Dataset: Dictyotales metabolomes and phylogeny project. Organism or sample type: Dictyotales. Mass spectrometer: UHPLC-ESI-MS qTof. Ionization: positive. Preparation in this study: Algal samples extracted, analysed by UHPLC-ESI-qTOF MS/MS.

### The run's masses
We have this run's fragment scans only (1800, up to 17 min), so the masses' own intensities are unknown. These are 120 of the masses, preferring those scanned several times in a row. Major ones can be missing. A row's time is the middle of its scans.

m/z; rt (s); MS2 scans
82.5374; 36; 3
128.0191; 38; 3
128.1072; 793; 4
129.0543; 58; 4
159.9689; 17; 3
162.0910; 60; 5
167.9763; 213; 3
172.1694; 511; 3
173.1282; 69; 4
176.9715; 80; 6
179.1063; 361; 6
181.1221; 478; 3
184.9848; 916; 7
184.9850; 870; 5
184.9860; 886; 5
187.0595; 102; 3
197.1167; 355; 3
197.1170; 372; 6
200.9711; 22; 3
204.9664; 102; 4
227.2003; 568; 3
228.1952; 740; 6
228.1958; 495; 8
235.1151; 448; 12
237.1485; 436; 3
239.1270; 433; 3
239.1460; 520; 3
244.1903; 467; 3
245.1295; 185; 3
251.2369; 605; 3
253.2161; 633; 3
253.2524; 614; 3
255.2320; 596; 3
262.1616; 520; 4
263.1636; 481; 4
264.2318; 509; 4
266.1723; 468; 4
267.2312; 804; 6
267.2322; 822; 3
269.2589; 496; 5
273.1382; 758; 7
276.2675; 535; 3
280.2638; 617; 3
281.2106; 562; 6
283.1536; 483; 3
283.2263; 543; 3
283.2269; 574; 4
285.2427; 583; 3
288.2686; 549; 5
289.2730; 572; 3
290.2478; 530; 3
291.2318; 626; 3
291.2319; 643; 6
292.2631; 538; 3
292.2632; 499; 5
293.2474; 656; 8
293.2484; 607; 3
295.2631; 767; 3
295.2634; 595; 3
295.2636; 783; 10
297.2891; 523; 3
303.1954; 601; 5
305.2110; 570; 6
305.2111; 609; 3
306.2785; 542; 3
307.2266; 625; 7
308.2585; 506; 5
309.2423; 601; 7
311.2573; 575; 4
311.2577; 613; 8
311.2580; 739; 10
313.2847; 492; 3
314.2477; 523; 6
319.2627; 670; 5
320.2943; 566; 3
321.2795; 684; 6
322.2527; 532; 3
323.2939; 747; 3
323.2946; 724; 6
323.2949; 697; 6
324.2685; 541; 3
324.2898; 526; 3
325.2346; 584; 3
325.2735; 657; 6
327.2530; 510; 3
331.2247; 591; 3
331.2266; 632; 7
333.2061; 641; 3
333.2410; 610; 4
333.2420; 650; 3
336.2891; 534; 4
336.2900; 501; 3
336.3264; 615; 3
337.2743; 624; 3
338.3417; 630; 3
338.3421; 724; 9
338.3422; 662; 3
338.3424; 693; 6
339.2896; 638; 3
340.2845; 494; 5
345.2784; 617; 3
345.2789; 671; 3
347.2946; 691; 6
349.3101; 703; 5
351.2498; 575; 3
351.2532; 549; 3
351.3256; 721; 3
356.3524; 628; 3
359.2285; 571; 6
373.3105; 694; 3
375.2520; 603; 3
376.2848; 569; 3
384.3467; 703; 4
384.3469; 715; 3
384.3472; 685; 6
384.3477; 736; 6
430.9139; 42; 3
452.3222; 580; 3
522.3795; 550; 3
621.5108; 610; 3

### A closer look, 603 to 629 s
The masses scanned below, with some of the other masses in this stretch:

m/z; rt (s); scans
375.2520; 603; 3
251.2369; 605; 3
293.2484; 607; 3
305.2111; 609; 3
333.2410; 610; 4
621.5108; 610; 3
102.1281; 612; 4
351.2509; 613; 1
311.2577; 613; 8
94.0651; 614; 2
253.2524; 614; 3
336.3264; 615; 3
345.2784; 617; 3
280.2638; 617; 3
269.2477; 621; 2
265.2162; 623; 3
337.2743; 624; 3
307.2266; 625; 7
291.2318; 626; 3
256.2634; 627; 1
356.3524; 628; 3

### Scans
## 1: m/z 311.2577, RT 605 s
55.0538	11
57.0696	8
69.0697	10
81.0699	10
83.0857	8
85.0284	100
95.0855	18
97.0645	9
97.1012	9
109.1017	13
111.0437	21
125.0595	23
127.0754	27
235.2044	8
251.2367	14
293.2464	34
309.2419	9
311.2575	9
The ion is C19H35O3+. (p = 1.00).
Assigned peaks: 55.0538: C4H7+; 57.0696: C4H9+; 69.0697: C5H9+; 81.0699: C6H9+; 83.0857: C6H11+; 85.0284: C4H5O2+; 95.0855: C7H11+; 97.0645: C6H9O+; 97.1012: C7H13+; 109.1017: C8H13+; 111.0437: C6H7O2+; 125.0595: C7H9O2+; 127.0754: C7H11O2+; 235.2044: C16H27O+; 251.2367: C17H31O+; 293.2464: C19H33O2+; 311.2575: C19H35O3+ precursor

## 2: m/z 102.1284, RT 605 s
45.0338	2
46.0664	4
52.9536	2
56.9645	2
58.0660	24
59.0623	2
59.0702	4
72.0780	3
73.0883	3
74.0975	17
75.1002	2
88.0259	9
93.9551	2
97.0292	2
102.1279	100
Mass differences fit C2H4 to 74.0975, C4H8 to 46.0664. By mass alone: 58.0660 C3H8N+.

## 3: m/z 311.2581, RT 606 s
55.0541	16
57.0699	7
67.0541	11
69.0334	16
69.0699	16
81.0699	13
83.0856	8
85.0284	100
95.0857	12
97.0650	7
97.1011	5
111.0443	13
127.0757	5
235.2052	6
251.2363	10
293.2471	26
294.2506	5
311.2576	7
The ion is C19H35O3+. (p = 1.00).
Assigned peaks: 55.0541: C4H7+; 57.0699: C4H9+; 67.0541: C5H7+; 69.0334: C4H5O+; 69.0699: C5H9+; 81.0699: C6H9+; 83.0856: C6H11+; 85.0284: C4H5O2+; 95.0857: C7H11+; 97.0650: C6H9O+; 97.1011: C7H13+; 111.0443: C6H7O2+; 127.0757: C7H11O2+; 235.2052: C16H27O+; 251.2363: C17H31O+; 293.2471: C19H33O2+; 311.2576: C19H35O3+ precursor

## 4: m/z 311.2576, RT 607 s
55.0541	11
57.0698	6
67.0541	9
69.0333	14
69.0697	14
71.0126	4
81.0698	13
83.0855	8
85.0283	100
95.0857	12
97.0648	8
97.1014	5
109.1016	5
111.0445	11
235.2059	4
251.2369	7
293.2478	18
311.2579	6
The ion is C19H35O3+. (p = 1.00).
Assigned peaks: 55.0541: C4H7+; 57.0698: C4H9+; 67.0541: C5H7+; 69.0333: C4H5O+; 69.0697: C5H9+; 71.0126: C3H3O2+; 81.0698: C6H9+; 83.0855: C6H11+; 85.0283: C4H5O2+; 95.0857: C7H11+; 97.0648: C6H9O+; 97.1014: C7H13+; 109.1016: C8H13+; 111.0445: C6H7O2+; 235.2059: C16H27O+; 251.2369: C17H31O+; 293.2478: C19H33O2+; 311.2579: C19H35O3+ precursor

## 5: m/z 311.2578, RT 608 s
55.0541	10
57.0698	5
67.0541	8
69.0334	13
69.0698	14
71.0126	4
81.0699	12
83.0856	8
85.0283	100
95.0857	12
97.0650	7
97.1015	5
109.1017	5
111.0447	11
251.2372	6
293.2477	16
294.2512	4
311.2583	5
The ion is C19H35O3+. (p = 1.00).
Assigned peaks: 55.0541: C4H7+; 57.0698: C4H9+; 67.0541: C5H7+; 69.0334: C4H5O+; 69.0698: C5H9+; 71.0126: C3H3O2+; 81.0699: C6H9+; 83.0856: C6H11+; 85.0283: C4H5O2+; 95.0857: C7H11+; 97.0650: C6H9O+; 97.1015: C7H13+; 109.1017: C8H13+; 111.0447: C6H7O2+; 251.2372: C17H31O+; 293.2477: C19H33O2+; 311.2583: C19H35O3+ precursor

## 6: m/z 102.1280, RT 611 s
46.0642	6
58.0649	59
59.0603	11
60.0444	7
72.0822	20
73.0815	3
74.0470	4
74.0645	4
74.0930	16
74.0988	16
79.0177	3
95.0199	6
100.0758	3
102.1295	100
By mass alone: 58.0649 C3H8N+, 46.0642 C2H8N+.

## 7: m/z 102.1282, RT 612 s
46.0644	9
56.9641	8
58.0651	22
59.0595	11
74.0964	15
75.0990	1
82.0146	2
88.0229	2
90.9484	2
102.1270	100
Likely Triethylamine, CCN(CC)CC (C6H15N, [M+H]+). (p = 0.81). Likely class: Organonitrogen compounds.
Chance of each structure for C6H15N [M+H]+: Triethylamine, CCN(CC)CC (0.81); not listed (0.19)
Assigned peaks: 46.0644: C2H8N+; 58.0651: C3H8N+; 74.0964: C4H12N+; 102.1270: C6H16N+ precursor

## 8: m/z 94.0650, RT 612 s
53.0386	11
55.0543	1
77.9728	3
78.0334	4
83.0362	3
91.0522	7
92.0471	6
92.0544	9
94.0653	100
The ion is C6H8N+.

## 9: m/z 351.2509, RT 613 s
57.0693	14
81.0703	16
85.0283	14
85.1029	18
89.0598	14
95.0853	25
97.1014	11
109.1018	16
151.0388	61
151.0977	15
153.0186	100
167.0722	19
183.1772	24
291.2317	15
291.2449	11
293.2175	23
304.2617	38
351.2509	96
Mass differences fit C2H4O2 to 291.2317. By mass alone: 109.1018 C8H13+, 97.1014 C7H13+, 95.0853 C7H11+, 89.0598 C4H9O2+, 85.0283 C4H5O2+, 81.0703 C6H9+, 57.0693 C4H9+.

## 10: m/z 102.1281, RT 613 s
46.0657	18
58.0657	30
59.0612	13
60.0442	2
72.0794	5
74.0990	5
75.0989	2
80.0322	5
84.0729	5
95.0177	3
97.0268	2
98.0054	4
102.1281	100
Likely formula C6H15N ([M+H]+, ion C6H16N+). (p = 0.91). Likely class: Organonitrogen compounds. A better scan would help confirm this.
Chance of each structure for C6H15N [M+H]+: Triethylamine, CCN(CC)CC (0.46); not listed (0.54)
Assigned peaks: 46.0657: C2H8N+; 58.0657: C3H8N+; 102.1281: C6H16N+ precursor

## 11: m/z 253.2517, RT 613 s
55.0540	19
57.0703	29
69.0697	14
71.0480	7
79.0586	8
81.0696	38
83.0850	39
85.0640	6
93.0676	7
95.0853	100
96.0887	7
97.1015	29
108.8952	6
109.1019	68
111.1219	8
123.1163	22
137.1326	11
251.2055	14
Likely formula C17H32O ([M+H]+, ion C17H33O+). (p = 0.78).
Assigned peaks: 55.0540: C4H7+; 57.0703: C4H9+; 69.0697: C5H9+; 81.0696: C6H9+; 83.0850: C6H11+; 85.0640: C5H9O+; 95.0853: C7H11+; 97.1015: C7H13+; 109.1019: C8H13+; 123.1163: C9H15+; 137.1326: C10H17+

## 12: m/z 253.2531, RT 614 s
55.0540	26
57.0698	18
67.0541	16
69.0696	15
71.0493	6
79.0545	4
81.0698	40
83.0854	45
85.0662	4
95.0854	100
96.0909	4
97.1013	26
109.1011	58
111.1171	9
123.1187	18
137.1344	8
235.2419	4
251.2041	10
The ion is C17H33O+. (p = 1.00).
Assigned peaks: 55.0540: C4H7+; 57.0698: C4H9+; 67.0541: C5H7+; 69.0696: C5H9+; 71.0493: C4H7O+; 79.0545: C6H7+; 81.0698: C6H9+; 83.0854: C6H11+; 95.0854: C7H11+; 97.1013: C7H13+; 109.1011: C8H13+; 111.1171: C8H15+; 235.2419: C17H31+

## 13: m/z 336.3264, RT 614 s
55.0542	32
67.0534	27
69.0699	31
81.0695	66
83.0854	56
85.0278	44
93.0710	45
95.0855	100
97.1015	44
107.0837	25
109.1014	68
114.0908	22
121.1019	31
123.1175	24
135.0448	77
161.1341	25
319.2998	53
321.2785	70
The ion is C22H42NO+. (p = 0.97).
Assigned peaks: 55.0542: C4H7+; 67.0534: C5H7+; 69.0699: C5H9+; 81.0695: C6H9+; 83.0854: C6H11+; 95.0855: C7H11+; 97.1015: C7H13+; 109.1014: C8H13+; 114.0908: C6H12NO+; 121.1019: C9H13+; 123.1175: C9H15+; 319.2998: C22H39O+

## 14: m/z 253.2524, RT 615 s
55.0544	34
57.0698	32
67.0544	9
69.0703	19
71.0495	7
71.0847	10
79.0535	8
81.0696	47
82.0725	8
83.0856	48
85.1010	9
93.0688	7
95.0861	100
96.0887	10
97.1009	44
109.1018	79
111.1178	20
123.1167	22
The ion is C17H33O+. (p = 1.00).
Assigned peaks: 55.0544: C4H7+; 57.0698: C4H9+; 67.0544: C5H7+; 69.0703: C5H9+; 71.0495: C4H7O+; 71.0847: C5H11+; 79.0535: C6H7+; 81.0696: C6H9+; 83.0856: C6H11+; 85.1010: C6H13+; 95.0861: C7H11+; 97.1009: C7H13+; 109.1018: C8H13+; 123.1167: C9H15+

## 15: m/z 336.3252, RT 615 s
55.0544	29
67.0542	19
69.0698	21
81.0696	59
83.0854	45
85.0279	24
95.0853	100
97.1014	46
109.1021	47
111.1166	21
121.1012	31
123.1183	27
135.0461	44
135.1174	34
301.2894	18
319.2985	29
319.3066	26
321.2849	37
A weak lead: FA 22:2 amide, C22H41NO, [M+H]+. (p = 0.57).
Assigned peaks: 55.0544: C4H7+; 67.0542: C5H7+; 69.0698: C5H9+; 81.0696: C6H9+; 83.0854: C6H11+; 95.0853: C7H11+; 97.1014: C7H13+; 109.1021: C8H13+; 111.1166: C8H15+; 121.1012: C9H13+; 135.1174: C10H15+; 301.2894: C22H37+; 319.2985: C22H39O+

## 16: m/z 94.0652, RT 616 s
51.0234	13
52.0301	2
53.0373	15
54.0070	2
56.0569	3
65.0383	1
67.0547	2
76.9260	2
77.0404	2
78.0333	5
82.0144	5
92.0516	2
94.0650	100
The ion is C6H8N+.

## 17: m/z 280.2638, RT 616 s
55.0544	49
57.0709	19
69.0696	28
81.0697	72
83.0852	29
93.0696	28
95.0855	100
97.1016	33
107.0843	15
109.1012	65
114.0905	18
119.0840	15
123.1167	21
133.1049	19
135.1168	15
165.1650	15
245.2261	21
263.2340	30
A weak lead: FA 18:2 amide, C18H33NO, [M+H]+. (p = 0.66).
Assigned peaks: 55.0544: C4H7+; 57.0709: C4H9+; 69.0696: C5H9+; 81.0697: C6H9+; 83.0852: C6H11+; 93.0696: C7H9+; 95.0855: C7H11+; 97.1016: C7H13+; 109.1012: C8H13+; 114.0905: C6H12NO+; 123.1167: C9H15+; 135.1168: C10H15+; 245.2261: C18H29+

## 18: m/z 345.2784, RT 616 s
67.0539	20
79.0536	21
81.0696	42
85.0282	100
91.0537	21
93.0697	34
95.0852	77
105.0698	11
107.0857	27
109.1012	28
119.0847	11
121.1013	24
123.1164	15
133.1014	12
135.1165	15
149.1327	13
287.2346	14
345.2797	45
Best ion formula, uncertain: C23H37O2+. (p = 0.72).
Assigned peaks: 67.0539: C5H7+; 79.0536: C6H7+; 81.0696: C6H9+; 85.0282: C4H5O2+; 91.0537: C7H7+; 93.0697: C7H9+; 95.0852: C7H11+; 105.0698: C8H9+; 107.0857: C8H11+; 109.1012: C8H13+; 119.0847: C9H11+; 121.1013: C9H13+; 123.1164: C9H15+; 133.1014: C10H13+; 135.1165: C10H15+; 149.1327: C11H17+; 345.2797: C23H37O2+ precursor

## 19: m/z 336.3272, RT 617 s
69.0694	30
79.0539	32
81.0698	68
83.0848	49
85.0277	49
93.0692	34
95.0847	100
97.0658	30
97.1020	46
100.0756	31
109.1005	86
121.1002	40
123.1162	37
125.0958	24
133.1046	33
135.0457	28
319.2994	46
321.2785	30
Likely formula C22H41NO ([M+H]+, ion C22H42NO+). (p = 0.90).
Assigned peaks: 69.0694: C5H9+; 79.0539: C6H7+; 81.0698: C6H9+; 83.0848: C6H11+; 93.0692: C7H9+; 95.0847: C7H11+; 97.1020: C7H13+; 100.0756: C5H10NO+; 109.1005: C8H13+; 123.1162: C9H15+; 125.0958: C8H13O+; 319.2994: C22H39O+

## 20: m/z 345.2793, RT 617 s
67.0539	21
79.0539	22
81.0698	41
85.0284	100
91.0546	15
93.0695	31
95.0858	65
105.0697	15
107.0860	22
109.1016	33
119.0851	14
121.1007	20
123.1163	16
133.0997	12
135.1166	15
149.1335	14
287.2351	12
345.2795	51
Best ion formula, uncertain: C23H37O2+. (p = 0.72).
Assigned peaks: 67.0539: C5H7+; 79.0539: C6H7+; 81.0698: C6H9+; 85.0284: C4H5O2+; 91.0546: C7H7+; 93.0695: C7H9+; 95.0858: C7H11+; 105.0697: C8H9+; 107.0860: C8H11+; 109.1016: C8H13+; 119.0851: C9H11+; 121.1007: C9H13+; 123.1163: C9H15+; 135.1166: C10H15+; 345.2795: C23H37O2+ precursor

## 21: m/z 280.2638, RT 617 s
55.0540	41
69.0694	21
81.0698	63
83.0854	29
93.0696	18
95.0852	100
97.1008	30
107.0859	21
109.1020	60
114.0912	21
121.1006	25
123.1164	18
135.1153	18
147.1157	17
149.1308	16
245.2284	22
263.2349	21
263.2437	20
A weak lead: FA 18:2 amide, C18H33NO, [M+H]+. (p = 0.66).
Assigned peaks: 55.0540: C4H7+; 69.0694: C5H9+; 81.0698: C6H9+; 83.0854: C6H11+; 93.0696: C7H9+; 95.0852: C7H11+; 97.1008: C7H13+; 107.0859: C8H11+; 109.1020: C8H13+; 114.0912: C6H12NO+; 121.1006: C9H13+; 123.1164: C9H15+

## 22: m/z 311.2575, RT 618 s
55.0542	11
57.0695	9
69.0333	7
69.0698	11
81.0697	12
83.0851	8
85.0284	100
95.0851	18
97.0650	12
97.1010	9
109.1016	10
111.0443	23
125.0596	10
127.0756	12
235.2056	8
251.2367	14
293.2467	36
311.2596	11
The ion is C19H35O3+. (p = 1.00).
Assigned peaks: 55.0542: C4H7+; 57.0695: C4H9+; 69.0333: C4H5O+; 69.0698: C5H9+; 81.0697: C6H9+; 83.0851: C6H11+; 85.0284: C4H5O2+; 95.0851: C7H11+; 97.0650: C6H9O+; 97.1010: C7H13+; 109.1016: C8H13+; 111.0443: C6H7O2+; 125.0596: C7H9O2+; 127.0756: C7H11O2+; 235.2056: C16H27O+; 251.2367: C17H31O+; 293.2467: C19H33O2+; 311.2596: C19H35O3+ precursor

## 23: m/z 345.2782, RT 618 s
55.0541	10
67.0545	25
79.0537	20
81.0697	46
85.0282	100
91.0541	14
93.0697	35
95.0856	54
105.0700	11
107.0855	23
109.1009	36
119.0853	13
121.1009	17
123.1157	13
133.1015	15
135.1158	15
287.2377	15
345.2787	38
Best ion formula, uncertain: C23H37O2+. (p = 0.72).
Assigned peaks: 55.0541: C4H7+; 67.0545: C5H7+; 79.0537: C6H7+; 81.0697: C6H9+; 85.0282: C4H5O2+; 91.0541: C7H7+; 93.0697: C7H9+; 95.0856: C7H11+; 105.0700: C8H9+; 107.0855: C8H11+; 109.1009: C8H13+; 119.0853: C9H11+; 121.1009: C9H13+; 133.1015: C10H13+; 287.2377: C20H31O+; 345.2787: C23H37O2+ precursor

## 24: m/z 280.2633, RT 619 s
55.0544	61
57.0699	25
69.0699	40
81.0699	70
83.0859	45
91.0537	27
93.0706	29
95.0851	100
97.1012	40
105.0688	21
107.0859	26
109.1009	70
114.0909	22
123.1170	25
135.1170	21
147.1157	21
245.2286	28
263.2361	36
A weak lead: FA 18:2 amide, C18H33NO, [M+H]+. (p = 0.66).
Assigned peaks: 55.0544: C4H7+; 57.0699: C4H9+; 69.0699: C5H9+; 81.0699: C6H9+; 83.0859: C6H11+; 91.0537: C7H7+; 93.0706: C7H9+; 95.0851: C7H11+; 97.1012: C7H13+; 107.0859: C8H11+; 109.1009: C8H13+; 114.0909: C6H12NO+; 123.1170: C9H15+; 135.1170: C10H15+; 263.2361: C18H31O+

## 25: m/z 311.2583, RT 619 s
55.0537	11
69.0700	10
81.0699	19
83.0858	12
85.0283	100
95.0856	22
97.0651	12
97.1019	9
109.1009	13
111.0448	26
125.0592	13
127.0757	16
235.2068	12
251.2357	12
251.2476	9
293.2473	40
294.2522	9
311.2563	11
The ion is C19H35O3+. (p = 1.00).
Assigned peaks: 55.0537: C4H7+; 69.0700: C5H9+; 81.0699: C6H9+; 83.0858: C6H11+; 85.0283: C4H5O2+; 95.0856: C7H11+; 97.0651: C6H9O+; 97.1019: C7H13+; 109.1009: C8H13+; 111.0448: C6H7O2+; 125.0592: C7H9O2+; 127.0757: C7H11O2+; 235.2068: C16H27O+; 251.2357: C17H31O+; 293.2473: C19H33O2+; 311.2563: C19H35O3+ precursor

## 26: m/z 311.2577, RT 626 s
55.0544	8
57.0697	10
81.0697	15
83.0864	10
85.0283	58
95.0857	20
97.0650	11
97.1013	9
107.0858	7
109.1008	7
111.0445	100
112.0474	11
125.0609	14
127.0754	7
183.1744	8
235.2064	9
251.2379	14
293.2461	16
The ion is C19H35O3+. (p = 1.00).
Assigned peaks: 55.0544: C4H7+; 57.0697: C4H9+; 81.0697: C6H9+; 83.0864: C6H11+; 85.0283: C4H5O2+; 95.0857: C7H11+; 97.0650: C6H9O+; 97.1013: C7H13+; 107.0858: C8H11+; 109.1008: C8H13+; 111.0445: C6H7O2+; 127.0754: C7H11O2+; 183.1744: C12H23O+; 235.2064: C16H27O+; 251.2379: C17H31O+; 293.2461: C19H33O2+

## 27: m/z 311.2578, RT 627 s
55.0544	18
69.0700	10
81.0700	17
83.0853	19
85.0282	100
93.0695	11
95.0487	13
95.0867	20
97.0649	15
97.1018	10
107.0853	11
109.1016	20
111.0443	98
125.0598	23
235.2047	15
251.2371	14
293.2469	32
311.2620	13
The ion is C19H35O3+. (p = 1.00).
Assigned peaks: 55.0544: C4H7+; 69.0700: C5H9+; 81.0700: C6H9+; 83.0853: C6H11+; 85.0282: C4H5O2+; 93.0695: C7H9+; 95.0487: C6H7O+; 97.0649: C6H9O+; 97.1018: C7H13+; 107.0853: C8H11+; 109.1016: C8H13+; 111.0443: C6H7O2+; 125.0598: C7H9O2+; 235.2047: C16H27O+; 251.2371: C17H31O+; 293.2469: C19H33O2+

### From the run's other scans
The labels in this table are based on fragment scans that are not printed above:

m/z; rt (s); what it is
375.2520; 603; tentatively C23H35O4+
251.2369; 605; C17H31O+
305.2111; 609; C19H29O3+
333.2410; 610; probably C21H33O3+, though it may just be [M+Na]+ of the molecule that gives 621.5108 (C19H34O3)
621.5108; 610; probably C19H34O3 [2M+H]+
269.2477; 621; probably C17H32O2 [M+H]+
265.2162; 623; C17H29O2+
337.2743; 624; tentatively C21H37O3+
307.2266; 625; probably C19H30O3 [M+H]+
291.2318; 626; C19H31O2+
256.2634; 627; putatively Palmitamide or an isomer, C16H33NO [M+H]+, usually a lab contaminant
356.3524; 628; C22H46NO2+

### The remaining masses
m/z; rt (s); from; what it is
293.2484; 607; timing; probably [M+H-H2O]+ of the molecule that gives 621.5108 (C19H34O3)
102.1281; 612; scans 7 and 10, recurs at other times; likely Triethylamine, C6H15N [M+H]+, usually a lab contaminant (perhaps background, or a peak's tail)
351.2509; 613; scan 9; unknown
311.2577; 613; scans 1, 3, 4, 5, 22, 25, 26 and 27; C19H35O3+
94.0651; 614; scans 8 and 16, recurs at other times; probably C6H8N+ (perhaps background, or a peak's tail)
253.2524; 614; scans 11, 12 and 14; probably C17H32O [M+H]+
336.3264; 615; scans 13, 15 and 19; tentatively FA 22:2 amide, C22H41NO [M+H]+, usually a lab contaminant
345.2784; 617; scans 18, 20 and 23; tentatively C23H37O2+
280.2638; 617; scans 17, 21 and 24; tentatively FA 18:2 amide, C18H33NO [M+H]+

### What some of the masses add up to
- At 610 s, 2 masses probably come from one molecule, C19H34O3: 621.5108 [2M+H]+ and 293.2484 [M+H-H2O]+.